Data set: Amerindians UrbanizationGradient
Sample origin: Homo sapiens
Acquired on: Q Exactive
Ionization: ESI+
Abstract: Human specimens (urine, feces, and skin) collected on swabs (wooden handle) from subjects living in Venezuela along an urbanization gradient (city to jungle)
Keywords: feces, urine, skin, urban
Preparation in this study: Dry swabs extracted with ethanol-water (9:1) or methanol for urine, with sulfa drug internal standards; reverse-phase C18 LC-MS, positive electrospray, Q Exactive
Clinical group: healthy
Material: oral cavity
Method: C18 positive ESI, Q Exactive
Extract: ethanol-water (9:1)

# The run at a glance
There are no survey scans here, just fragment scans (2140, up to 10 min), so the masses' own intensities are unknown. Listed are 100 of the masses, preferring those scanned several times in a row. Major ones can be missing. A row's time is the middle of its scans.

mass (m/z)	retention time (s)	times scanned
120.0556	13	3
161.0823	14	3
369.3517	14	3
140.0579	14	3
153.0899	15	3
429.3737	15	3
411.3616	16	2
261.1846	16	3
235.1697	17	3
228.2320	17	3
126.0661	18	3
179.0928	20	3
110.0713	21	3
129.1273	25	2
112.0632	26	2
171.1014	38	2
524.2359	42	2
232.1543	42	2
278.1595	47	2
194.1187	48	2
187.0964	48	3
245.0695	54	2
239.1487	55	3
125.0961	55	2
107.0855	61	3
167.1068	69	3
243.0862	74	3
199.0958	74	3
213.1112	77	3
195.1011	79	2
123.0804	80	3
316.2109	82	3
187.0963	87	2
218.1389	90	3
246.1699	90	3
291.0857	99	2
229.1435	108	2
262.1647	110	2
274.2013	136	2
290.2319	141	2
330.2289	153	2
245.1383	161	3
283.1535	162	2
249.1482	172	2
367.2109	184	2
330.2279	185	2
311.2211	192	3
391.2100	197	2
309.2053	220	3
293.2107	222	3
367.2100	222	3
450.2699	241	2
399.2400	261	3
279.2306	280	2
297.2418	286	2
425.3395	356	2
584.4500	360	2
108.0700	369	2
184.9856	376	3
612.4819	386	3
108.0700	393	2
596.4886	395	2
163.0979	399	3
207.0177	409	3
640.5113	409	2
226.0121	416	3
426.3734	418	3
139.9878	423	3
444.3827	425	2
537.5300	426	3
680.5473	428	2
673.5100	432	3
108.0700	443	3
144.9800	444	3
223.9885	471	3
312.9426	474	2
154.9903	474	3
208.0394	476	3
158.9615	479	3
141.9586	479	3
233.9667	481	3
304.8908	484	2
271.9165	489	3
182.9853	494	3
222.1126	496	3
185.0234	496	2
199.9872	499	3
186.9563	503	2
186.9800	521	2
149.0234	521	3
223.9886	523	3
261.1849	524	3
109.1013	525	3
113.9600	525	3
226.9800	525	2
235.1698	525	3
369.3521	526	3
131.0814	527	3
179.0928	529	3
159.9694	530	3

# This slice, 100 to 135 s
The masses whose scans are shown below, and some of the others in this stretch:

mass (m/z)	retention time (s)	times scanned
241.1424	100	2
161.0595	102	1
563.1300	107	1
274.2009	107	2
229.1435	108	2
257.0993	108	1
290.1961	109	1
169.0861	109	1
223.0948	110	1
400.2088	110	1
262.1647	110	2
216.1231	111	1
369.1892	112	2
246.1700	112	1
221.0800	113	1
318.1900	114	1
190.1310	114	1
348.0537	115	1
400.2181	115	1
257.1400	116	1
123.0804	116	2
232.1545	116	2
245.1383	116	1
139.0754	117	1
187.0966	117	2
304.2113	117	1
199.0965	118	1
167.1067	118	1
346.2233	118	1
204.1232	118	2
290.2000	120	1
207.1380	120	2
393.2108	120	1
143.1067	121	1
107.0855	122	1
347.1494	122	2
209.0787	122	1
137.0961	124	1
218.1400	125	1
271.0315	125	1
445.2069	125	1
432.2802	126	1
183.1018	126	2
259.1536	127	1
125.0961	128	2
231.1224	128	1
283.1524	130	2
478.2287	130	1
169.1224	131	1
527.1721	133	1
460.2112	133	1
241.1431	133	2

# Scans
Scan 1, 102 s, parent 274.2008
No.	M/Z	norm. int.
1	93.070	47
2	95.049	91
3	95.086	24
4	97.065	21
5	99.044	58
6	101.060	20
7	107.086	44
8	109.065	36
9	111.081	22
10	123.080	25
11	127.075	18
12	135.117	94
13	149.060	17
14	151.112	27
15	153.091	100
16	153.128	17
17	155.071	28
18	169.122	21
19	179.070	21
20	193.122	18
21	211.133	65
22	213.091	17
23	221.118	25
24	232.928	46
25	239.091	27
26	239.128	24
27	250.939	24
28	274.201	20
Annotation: C14H28NO4+; most likely C14H24O4 as [M+NH4]+. No structure assigned.
Fragment ions: 93.070 C7H9+; 95.049 C6H7O+; 95.086 C7H11+ (C7H17NO4 lost); 97.065 C6H9O+ (C8H19NO3 lost); 99.044 C5H7O2+ (C9H21NO2 lost); 101.060 C5H9O2+ (C9H19NO2 lost); 107.086 C8H11+; 109.065 C7H9O+; 111.081 C7H11O+ (C7H17NO3 lost); 127.075 C7H11O2+ (C7H17NO2 lost); 135.117 C10H15+; 149.060 C9H9O2+; 153.128 C10H17O+ (C4H11NO3 lost); 169.122 C10H17O2+ (C4H11NO2 lost); 193.122 C12H17O2+; 211.133 C12H19O3+; 274.201 C14H28NO4+ precursor

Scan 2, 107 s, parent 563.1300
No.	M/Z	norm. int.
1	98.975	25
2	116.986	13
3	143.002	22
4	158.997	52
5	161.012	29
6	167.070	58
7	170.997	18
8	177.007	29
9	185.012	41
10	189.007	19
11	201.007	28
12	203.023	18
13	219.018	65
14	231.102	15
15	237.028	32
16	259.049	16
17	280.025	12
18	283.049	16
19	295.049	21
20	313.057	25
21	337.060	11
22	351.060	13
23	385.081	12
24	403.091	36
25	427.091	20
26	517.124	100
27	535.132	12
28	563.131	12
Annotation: Tentative formulas, best first: C19H33O15P2+, score 0.21. Precursor loses CH2O2 to 517.124.

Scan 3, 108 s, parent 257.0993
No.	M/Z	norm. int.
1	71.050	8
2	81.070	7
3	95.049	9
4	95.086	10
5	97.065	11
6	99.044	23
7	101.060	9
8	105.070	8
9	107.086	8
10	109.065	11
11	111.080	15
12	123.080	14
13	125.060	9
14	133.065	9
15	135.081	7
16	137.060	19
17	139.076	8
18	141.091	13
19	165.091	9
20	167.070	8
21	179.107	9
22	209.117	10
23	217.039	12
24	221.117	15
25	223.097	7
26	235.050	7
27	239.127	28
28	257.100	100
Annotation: Low-mass fragments fit 107.086 C8H11+, 105.070 C8H9+, 95.086 C7H11+, 81.070 C6H9+, 71.050 C4H7O+.

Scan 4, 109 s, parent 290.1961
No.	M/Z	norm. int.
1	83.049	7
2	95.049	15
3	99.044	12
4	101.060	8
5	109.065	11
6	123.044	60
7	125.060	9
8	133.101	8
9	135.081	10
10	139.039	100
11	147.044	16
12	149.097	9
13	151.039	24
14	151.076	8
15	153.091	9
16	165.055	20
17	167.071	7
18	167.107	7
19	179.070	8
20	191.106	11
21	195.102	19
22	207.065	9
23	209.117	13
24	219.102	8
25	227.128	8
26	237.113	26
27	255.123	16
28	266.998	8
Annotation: Best ion formula, uncertain: C14H28NO5+. This scan alone may not settle the call.
Fragment ions: 83.049 C5H7O+; 95.049 C6H7O+; 99.044 C5H7O2+ (C9H21NO3 lost); 101.060 C5H9O2+ (C9H19NO3 lost); 109.065 C7H9O+; 123.044 C7H7O2+; 125.060 C7H9O2+; 139.039 C7H7O3+; 147.044 C9H7O2+; 149.097 C10H13O+; 151.039 C8H7O3+; 151.076 C9H11O2+; 153.091 C9H13O2+; 191.106 C12H15O2+; 195.102 C11H15O3+; 209.117 C12H17O3+; 227.128 C12H19O4+

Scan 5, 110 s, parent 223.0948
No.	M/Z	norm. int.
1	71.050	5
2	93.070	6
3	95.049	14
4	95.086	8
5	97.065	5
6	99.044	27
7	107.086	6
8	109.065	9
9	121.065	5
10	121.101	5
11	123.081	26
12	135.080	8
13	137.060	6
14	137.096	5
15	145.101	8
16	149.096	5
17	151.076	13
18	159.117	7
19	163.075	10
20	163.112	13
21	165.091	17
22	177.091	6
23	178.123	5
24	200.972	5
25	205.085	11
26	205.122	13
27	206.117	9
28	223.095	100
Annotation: Best ion formula, uncertain: C10H16NaO4+.
Fragment ions: 71.050 C4H7O+ (C6H9NaO3 lost); 93.070 C7H9+ (C3H7NaO4 lost); 95.049 C6H7O+ (C4H9NaO3 lost); 95.086 C7H11+ (C3H5NaO4 lost); 97.065 C6H9O+ (C4H7NaO3 lost); 99.044 C5H7O2+ (C5H9NaO2 lost); 107.086 C8H11+ (C2H5NaO4 lost); 109.065 C7H9O+ (C3H7NaO3 lost); 121.065 C8H9O+; 137.060 C8H9O2+; 137.096 C9H13O+ (CH3NaO3 lost); 149.096 C10H13O+; 151.076 C9H11O2+; 163.075 C10H11O2+; 165.091 C10H13O2+; 223.095 C10H16NaO4+ precursor

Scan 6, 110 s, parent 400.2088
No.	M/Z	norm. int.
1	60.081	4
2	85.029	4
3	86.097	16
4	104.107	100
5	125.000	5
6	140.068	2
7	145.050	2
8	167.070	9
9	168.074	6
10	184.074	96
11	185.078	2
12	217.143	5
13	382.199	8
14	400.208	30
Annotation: Tentatively the lipid LPC 8:0;O (C16H34NO8P, [M+H]+).
Fragment ions: 86.097 C5H12N+; 104.107 C5H14NO+; 125.000 C2H6O4P+; 167.070 C9H11O3+; 184.074 C5H15NO4P+; 217.143 C11H21O4+ (C5H14NO4P lost); 382.199 C16H33NO7P+ (H2O lost); 400.208 C16H35NO8P+ precursor

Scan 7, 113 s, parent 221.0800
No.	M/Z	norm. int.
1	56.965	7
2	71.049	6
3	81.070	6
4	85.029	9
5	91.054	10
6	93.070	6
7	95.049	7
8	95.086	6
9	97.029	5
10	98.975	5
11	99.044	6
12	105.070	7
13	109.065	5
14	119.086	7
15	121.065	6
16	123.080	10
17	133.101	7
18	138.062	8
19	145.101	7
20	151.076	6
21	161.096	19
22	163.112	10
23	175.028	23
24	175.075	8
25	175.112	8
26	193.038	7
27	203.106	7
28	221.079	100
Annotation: Precursor loses CH2O2 to 175.075. Low-mass fragments fit 145.101 C11H13+, 121.065 C8H9O+, 119.086 C9H11+, 109.065 C7H9O+, 105.070 C8H9+, 99.044 C5H7O2+, 95.086 C7H11+, 93.070 C7H9+, 91.054 C7H7+, 85.029 C4H5O2+, 81.070 C6H9+, 71.049 C4H7O+. Commonly read as 91.054 (benzyl or tropylium), though other structures fit.

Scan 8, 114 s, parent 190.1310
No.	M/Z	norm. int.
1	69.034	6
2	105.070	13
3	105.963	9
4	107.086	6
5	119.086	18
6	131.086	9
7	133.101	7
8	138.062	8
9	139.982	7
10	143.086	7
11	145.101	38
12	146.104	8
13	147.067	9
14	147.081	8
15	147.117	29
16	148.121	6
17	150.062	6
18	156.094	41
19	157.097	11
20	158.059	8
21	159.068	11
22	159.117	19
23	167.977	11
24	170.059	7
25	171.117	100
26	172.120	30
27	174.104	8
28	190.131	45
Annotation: Best ion formula, uncertain: C13H17O+. The selected precursor is its M+1 isotope peak.

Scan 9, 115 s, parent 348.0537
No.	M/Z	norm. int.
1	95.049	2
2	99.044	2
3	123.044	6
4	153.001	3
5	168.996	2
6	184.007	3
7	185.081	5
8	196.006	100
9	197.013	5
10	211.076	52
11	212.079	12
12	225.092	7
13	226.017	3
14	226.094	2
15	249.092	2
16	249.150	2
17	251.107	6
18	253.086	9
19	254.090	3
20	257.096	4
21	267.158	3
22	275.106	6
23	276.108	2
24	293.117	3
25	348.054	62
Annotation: Tentative formulas, best first: C16H14NO6S+, score 0.36.

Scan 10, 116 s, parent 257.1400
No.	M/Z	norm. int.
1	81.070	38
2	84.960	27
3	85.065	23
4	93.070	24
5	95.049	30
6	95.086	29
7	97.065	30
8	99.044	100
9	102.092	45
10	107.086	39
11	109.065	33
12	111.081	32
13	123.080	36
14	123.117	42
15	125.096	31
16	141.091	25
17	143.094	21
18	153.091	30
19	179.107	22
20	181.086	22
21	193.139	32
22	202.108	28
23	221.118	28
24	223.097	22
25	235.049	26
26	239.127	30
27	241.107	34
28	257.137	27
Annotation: C13H21O5+; most likely C13H20O5 as [M+H]+. No structure assigned. This scan alone may not settle the call.
Fragment ions: 81.070 C6H9+ (C7H12O5 lost); 85.065 C5H9O+ (C8H12O4 lost); 93.070 C7H9+ (C6H12O5 lost); 95.049 C6H7O+ (C7H14O4 lost); 95.086 C7H11+ (C6H10O5 lost); 97.065 C6H9O+ (C7H12O4 lost); 99.044 C5H7O2+ (C8H14O3 lost); 107.086 C8H11+ (C5H10O5 lost); 109.065 C7H9O+ (C6H12O4 lost); 111.081 C7H11O+ (C6H10O4 lost); 123.117 C9H15+ (C4H6O5 lost); 141.091 C8H13O2+ (C5H8O3 lost); 153.091 C9H13O2+ (C4H8O3 lost); 179.107 C11H15O2+ (C2H6O3 lost); 181.086 C10H13O3+ (C3H8O2 lost); 221.118 C13H17O3+ (2 H2O lost); 223.097 C12H15O4+; 239.127 C13H19O4+ (H2O lost); 241.107 C12H17O5+ (CH4 lost); 257.137 C13H21O5+ precursor
Candidates for C13H20O5 [M+H]+, with the chance of each: 2-[4-(3-Hydroxypropyl)-2-methoxyphenoxy]-1,3-propanediol, COc1cc(CCCO)ccc1OC(CO)CO (18%); other (82%)

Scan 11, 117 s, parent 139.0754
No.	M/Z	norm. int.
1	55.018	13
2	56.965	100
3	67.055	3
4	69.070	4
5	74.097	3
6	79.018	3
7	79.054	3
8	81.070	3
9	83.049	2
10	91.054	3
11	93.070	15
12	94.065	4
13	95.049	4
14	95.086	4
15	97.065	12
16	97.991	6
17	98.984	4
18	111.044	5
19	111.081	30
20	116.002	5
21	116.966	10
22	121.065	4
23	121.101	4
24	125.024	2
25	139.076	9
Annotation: Composition C8H11O2+; not identified further. Some main peaks are unassigned, so the spectrum may be mixed.

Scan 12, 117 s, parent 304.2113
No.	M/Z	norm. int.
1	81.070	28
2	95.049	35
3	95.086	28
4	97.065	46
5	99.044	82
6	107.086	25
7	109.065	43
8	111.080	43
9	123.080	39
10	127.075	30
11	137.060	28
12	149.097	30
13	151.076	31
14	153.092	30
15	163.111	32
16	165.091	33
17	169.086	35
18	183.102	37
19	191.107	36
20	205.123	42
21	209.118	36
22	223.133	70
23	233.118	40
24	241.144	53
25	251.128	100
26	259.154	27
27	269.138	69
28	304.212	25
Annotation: Best ion formula, uncertain: C15H30NO5+. This scan alone may not settle the call.
Fragment ions: 81.070 C6H9+; 95.049 C6H7O+; 95.086 C7H11+; 97.065 C6H9O+; 99.044 C5H7O2+; 107.086 C8H11+; 109.065 C7H9O+; 111.080 C7H11O+ (C8H19NO4 lost); 127.075 C7H11O2+ (C8H19NO3 lost); 137.060 C8H9O2+; 149.097 C10H13O+; 151.076 C9H11O2+; 153.092 C9H13O2+; 163.111 C11H15O+; 165.091 C10H13O2+; 191.107 C12H15O2+; 205.123 C13H17O2+; 209.118 C12H17O3+; 223.133 C13H19O3+; 241.144 C13H21O4+; 259.154 C13H23O5+ (C2H7N lost); 304.212 C15H30NO5+ precursor

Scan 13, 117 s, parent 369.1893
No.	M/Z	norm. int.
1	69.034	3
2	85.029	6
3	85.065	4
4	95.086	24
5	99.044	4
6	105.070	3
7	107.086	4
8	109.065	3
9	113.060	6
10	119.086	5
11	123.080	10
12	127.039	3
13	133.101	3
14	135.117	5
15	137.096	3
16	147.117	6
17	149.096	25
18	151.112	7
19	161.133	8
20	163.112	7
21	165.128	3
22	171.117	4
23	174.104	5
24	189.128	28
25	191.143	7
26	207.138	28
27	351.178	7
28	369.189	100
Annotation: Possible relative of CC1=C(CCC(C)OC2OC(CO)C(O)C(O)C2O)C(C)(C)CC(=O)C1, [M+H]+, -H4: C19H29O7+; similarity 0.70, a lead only. Tentative formulas, best first: C19H29O7+, score 0.73. Under C19H29O7+: assigned ions: 207.138 C13H19O2+, 191.143 C13H19O+, 189.128 C13H17O+, 171.117 C13H15+, 165.128 C11H17O+, 163.112 C11H15O+, 161.133 C12H17+, 151.112 C10H15O+, 149.096 C10H13O+, 147.117 C11H15+, 137.096 C9H13O+, 135.117 C10H15+, 127.039 C6H7O3+, 119.086 C9H11+, 113.060 C6H9O2+, 109.065 C7H9O+, 107.086 C8H11+, 105.070 C8H9+, 99.044 C5H7O2+, 95.086 C7H11+, 85.065 C5H9O+, 85.029 C4H5O2+, 69.034 C4H5O+. Precursor loses H2O to 351.178, C6H12O6 to 189.128.

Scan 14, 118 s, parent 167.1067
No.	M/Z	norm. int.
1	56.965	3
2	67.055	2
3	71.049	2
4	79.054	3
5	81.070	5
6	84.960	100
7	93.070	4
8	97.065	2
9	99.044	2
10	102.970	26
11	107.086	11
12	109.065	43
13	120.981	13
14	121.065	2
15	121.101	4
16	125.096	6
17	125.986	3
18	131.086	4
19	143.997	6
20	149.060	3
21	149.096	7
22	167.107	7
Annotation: C10H15O2+; most likely C10H14O2 as [M+H]+. No structure assigned. Some main peaks are unassigned, so the spectrum may be mixed.

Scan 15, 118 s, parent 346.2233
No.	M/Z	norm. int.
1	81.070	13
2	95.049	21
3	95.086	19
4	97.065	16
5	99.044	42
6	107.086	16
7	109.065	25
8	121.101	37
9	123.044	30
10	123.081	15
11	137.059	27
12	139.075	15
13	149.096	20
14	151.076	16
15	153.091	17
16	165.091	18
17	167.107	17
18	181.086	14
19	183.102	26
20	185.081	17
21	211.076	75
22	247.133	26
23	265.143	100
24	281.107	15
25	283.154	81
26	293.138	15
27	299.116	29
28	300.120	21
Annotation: Best ion formula, uncertain: C17H32NO6+. This scan alone may not settle the call.
Fragment ions: 81.070 C6H9+; 95.049 C6H7O+; 95.086 C7H11+; 97.065 C6H9O+; 99.044 C5H7O2+; 107.086 C8H11+; 109.065 C7H9O+; 123.044 C7H7O2+; 137.059 C8H9O2+; 139.075 C8H11O2+; 149.096 C10H13O+; 151.076 C9H11O2+; 153.091 C9H13O2+ (C8H19NO4 lost); 165.091 C10H13O2+; 167.107 C10H15O2+ (C7H17NO4 lost); 181.086 C10H13O3+; 183.102 C10H15O3+ (C7H17NO3 lost); 185.081 C9H13O4+ (C8H19NO2 lost); 247.133 C15H19O3+; 265.143 C15H21O4+; 283.154 C15H23O5+

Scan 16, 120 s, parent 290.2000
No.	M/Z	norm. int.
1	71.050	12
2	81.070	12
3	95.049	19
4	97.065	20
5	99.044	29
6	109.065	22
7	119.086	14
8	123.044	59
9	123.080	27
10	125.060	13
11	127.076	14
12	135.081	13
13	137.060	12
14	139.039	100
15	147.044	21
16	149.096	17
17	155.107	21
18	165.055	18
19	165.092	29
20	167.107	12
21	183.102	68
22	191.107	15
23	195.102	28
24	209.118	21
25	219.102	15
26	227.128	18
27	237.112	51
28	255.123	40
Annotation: Low-mass fragments fit 81.070 C6H9+, 71.050 C4H7O+.

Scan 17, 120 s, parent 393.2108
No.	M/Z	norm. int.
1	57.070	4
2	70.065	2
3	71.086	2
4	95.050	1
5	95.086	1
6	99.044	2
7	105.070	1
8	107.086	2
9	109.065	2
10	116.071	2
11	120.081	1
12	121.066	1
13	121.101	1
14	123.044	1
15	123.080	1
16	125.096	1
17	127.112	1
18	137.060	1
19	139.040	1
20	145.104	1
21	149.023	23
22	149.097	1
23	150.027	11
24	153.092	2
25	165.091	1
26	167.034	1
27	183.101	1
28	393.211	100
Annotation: Low-mass fragments fit 153.092 C9H13O2+, 149.097 C10H13O+, 120.081 C8H10N+, 116.071 C5H10NO2+, 107.086 C8H11+, 105.070 C8H9+, 99.044 C5H7O2+, 95.086 C7H11+, 95.050 C6H7O+, 71.086 C5H11+, 70.065 C4H8N+, 57.070 C4H9+.

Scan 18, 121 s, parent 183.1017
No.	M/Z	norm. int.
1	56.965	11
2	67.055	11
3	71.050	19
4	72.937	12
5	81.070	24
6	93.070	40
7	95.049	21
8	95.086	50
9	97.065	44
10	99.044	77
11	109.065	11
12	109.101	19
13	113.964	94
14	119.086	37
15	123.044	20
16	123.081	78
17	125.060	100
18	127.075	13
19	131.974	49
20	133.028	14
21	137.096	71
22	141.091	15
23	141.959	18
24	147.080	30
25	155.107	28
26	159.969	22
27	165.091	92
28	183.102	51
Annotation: C10H15O3+; most likely C10H14O3 as [M+H]+. No structure assigned.
Fragment ions: 67.055 C5H7+ (C5H8O3 lost); 71.050 C4H7O+ (C6H8O2 lost); 81.070 C6H9+ (C4H6O3 lost); 93.070 C7H9+ (C3H6O3 lost); 95.049 C6H7O+ (C4H8O2 lost); 95.086 C7H11+ (C3H4O3 lost); 97.065 C6H9O+ (C4H6O2 lost); 99.044 C5H7O2+ (C5H8O lost); 109.065 C7H9O+ (C3H6O2 lost); 109.101 C8H13+ (C2H2O3 lost); 119.086 C9H11+ (CH2O2 + H2O lost); 123.044 C7H7O2+ (C3H8O lost); 125.060 C7H9O2+ (C3H6O lost); 127.075 C7H11O2+ (C3H4O lost); 137.096 C9H13O+ (CH2O2 lost); 141.091 C8H13O2+ (C2H2O lost); 147.080 C10H11O+ (2 H2O lost); 155.107 C9H15O2+ (CO lost); 165.091 C10H13O2+ (H2O lost); 183.102 C10H15O3+ precursor

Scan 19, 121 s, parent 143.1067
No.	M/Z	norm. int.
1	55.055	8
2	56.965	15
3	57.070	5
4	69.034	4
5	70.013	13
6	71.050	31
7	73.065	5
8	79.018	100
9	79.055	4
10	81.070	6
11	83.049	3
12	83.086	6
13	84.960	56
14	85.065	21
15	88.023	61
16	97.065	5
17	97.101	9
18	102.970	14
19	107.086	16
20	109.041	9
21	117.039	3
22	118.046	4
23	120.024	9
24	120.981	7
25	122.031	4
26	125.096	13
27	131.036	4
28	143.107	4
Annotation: C8H15O2+; most likely C8H14O2 as [M+H]+. No structure assigned. Some main peaks are unassigned, so the spectrum may be mixed.

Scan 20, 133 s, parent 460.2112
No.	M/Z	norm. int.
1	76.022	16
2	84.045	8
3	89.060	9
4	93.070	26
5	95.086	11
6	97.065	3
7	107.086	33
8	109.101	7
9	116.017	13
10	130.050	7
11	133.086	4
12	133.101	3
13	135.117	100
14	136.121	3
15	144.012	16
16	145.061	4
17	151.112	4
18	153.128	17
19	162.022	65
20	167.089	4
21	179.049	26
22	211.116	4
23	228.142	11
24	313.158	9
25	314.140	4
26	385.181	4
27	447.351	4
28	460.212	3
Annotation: C20H34N3O7S+; most likely C20H33N3O7S as [M+H]+. No structure assigned. Class: Carboxylic acids and derivatives.
Fragment ions: 76.022 C2H6NS+; 84.045 C4H6NO+; 89.060 C4H9O2+; 93.070 C7H9+; 95.086 C7H11+; 107.086 C8H11+; 109.101 C8H13+; 116.017 C4H6NOS+; 130.050 C5H8NO3+; 135.117 C10H15+; 144.012 C5H6NO2S+; 145.061 C5H9N2O3+; 151.112 C10H15O+; 153.128 C10H17O+; 162.022 C5H8NO3S+; 167.089 C10H15S+; 211.116 C12H19OS+; 228.142 C12H22NOS+; 313.158 C15H25N2O3S+ (C5H9NO4 lost); 460.212 C20H34N3O7S+ precursor

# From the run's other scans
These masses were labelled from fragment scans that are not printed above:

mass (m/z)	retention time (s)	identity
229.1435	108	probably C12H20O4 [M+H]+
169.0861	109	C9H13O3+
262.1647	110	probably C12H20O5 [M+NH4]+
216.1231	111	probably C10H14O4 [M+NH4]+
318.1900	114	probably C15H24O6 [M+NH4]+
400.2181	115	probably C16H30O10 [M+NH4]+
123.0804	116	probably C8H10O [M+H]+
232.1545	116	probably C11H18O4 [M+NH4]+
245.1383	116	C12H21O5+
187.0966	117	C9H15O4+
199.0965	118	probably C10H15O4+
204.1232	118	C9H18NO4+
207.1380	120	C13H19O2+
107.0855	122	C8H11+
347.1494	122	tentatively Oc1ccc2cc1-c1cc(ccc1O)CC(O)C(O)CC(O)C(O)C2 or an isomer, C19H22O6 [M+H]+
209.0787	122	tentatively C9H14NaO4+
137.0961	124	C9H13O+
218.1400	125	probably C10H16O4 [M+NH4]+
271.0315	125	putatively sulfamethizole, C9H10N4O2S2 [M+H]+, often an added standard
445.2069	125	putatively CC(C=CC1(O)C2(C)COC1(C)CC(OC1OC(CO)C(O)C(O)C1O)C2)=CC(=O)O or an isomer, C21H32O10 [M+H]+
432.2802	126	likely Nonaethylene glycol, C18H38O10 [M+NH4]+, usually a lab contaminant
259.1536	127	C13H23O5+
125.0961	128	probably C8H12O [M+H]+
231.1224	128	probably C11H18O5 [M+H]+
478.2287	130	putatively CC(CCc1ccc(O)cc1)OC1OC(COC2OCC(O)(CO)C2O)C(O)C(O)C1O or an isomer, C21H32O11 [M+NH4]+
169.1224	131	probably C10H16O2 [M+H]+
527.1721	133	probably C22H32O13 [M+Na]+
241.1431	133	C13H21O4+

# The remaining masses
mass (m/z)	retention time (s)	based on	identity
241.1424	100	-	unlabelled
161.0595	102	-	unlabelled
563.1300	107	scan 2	unlabelled
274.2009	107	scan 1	probably C14H24O4 [M+NH4]+
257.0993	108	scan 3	unlabelled
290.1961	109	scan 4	tentatively C14H28NO5+
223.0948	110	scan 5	tentatively C10H16NaO4+
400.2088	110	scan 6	tentatively LPC 8:0;O, C16H34NO8P [M+H]+
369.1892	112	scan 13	unlabelled
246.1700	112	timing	probably [M+NH4]+ of the molecule that gives 229.1435 (C12H20O4)
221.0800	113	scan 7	unlabelled
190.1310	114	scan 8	perhaps an isotope peak of C13H17O+
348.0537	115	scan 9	unlabelled
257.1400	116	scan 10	probably C13H20O5 [M+H]+
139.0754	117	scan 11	probably C8H11O2+ (the spectrum may be mixed)
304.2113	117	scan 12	tentatively C15H30NO5+
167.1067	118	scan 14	probably C10H14O2 [M+H]+ (the spectrum may be mixed)
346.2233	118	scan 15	tentatively C17H32NO6+
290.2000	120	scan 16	unlabelled
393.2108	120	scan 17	unlabelled
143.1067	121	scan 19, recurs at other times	probably C8H14O2 [M+H]+ (the spectrum may be mixed) (perhaps background, or a peak's tail)
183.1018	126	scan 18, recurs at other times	probably C10H14O3 [M+H]+ (perhaps background, or a peak's tail)
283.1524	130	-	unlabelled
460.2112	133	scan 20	probably C20H33N3O7S [M+H]+

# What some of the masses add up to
- At 108 s, 2 masses probably come from one molecule, C12H20O4: 229.1435 [M+H]+ and 246.1700 [M+NH4]+.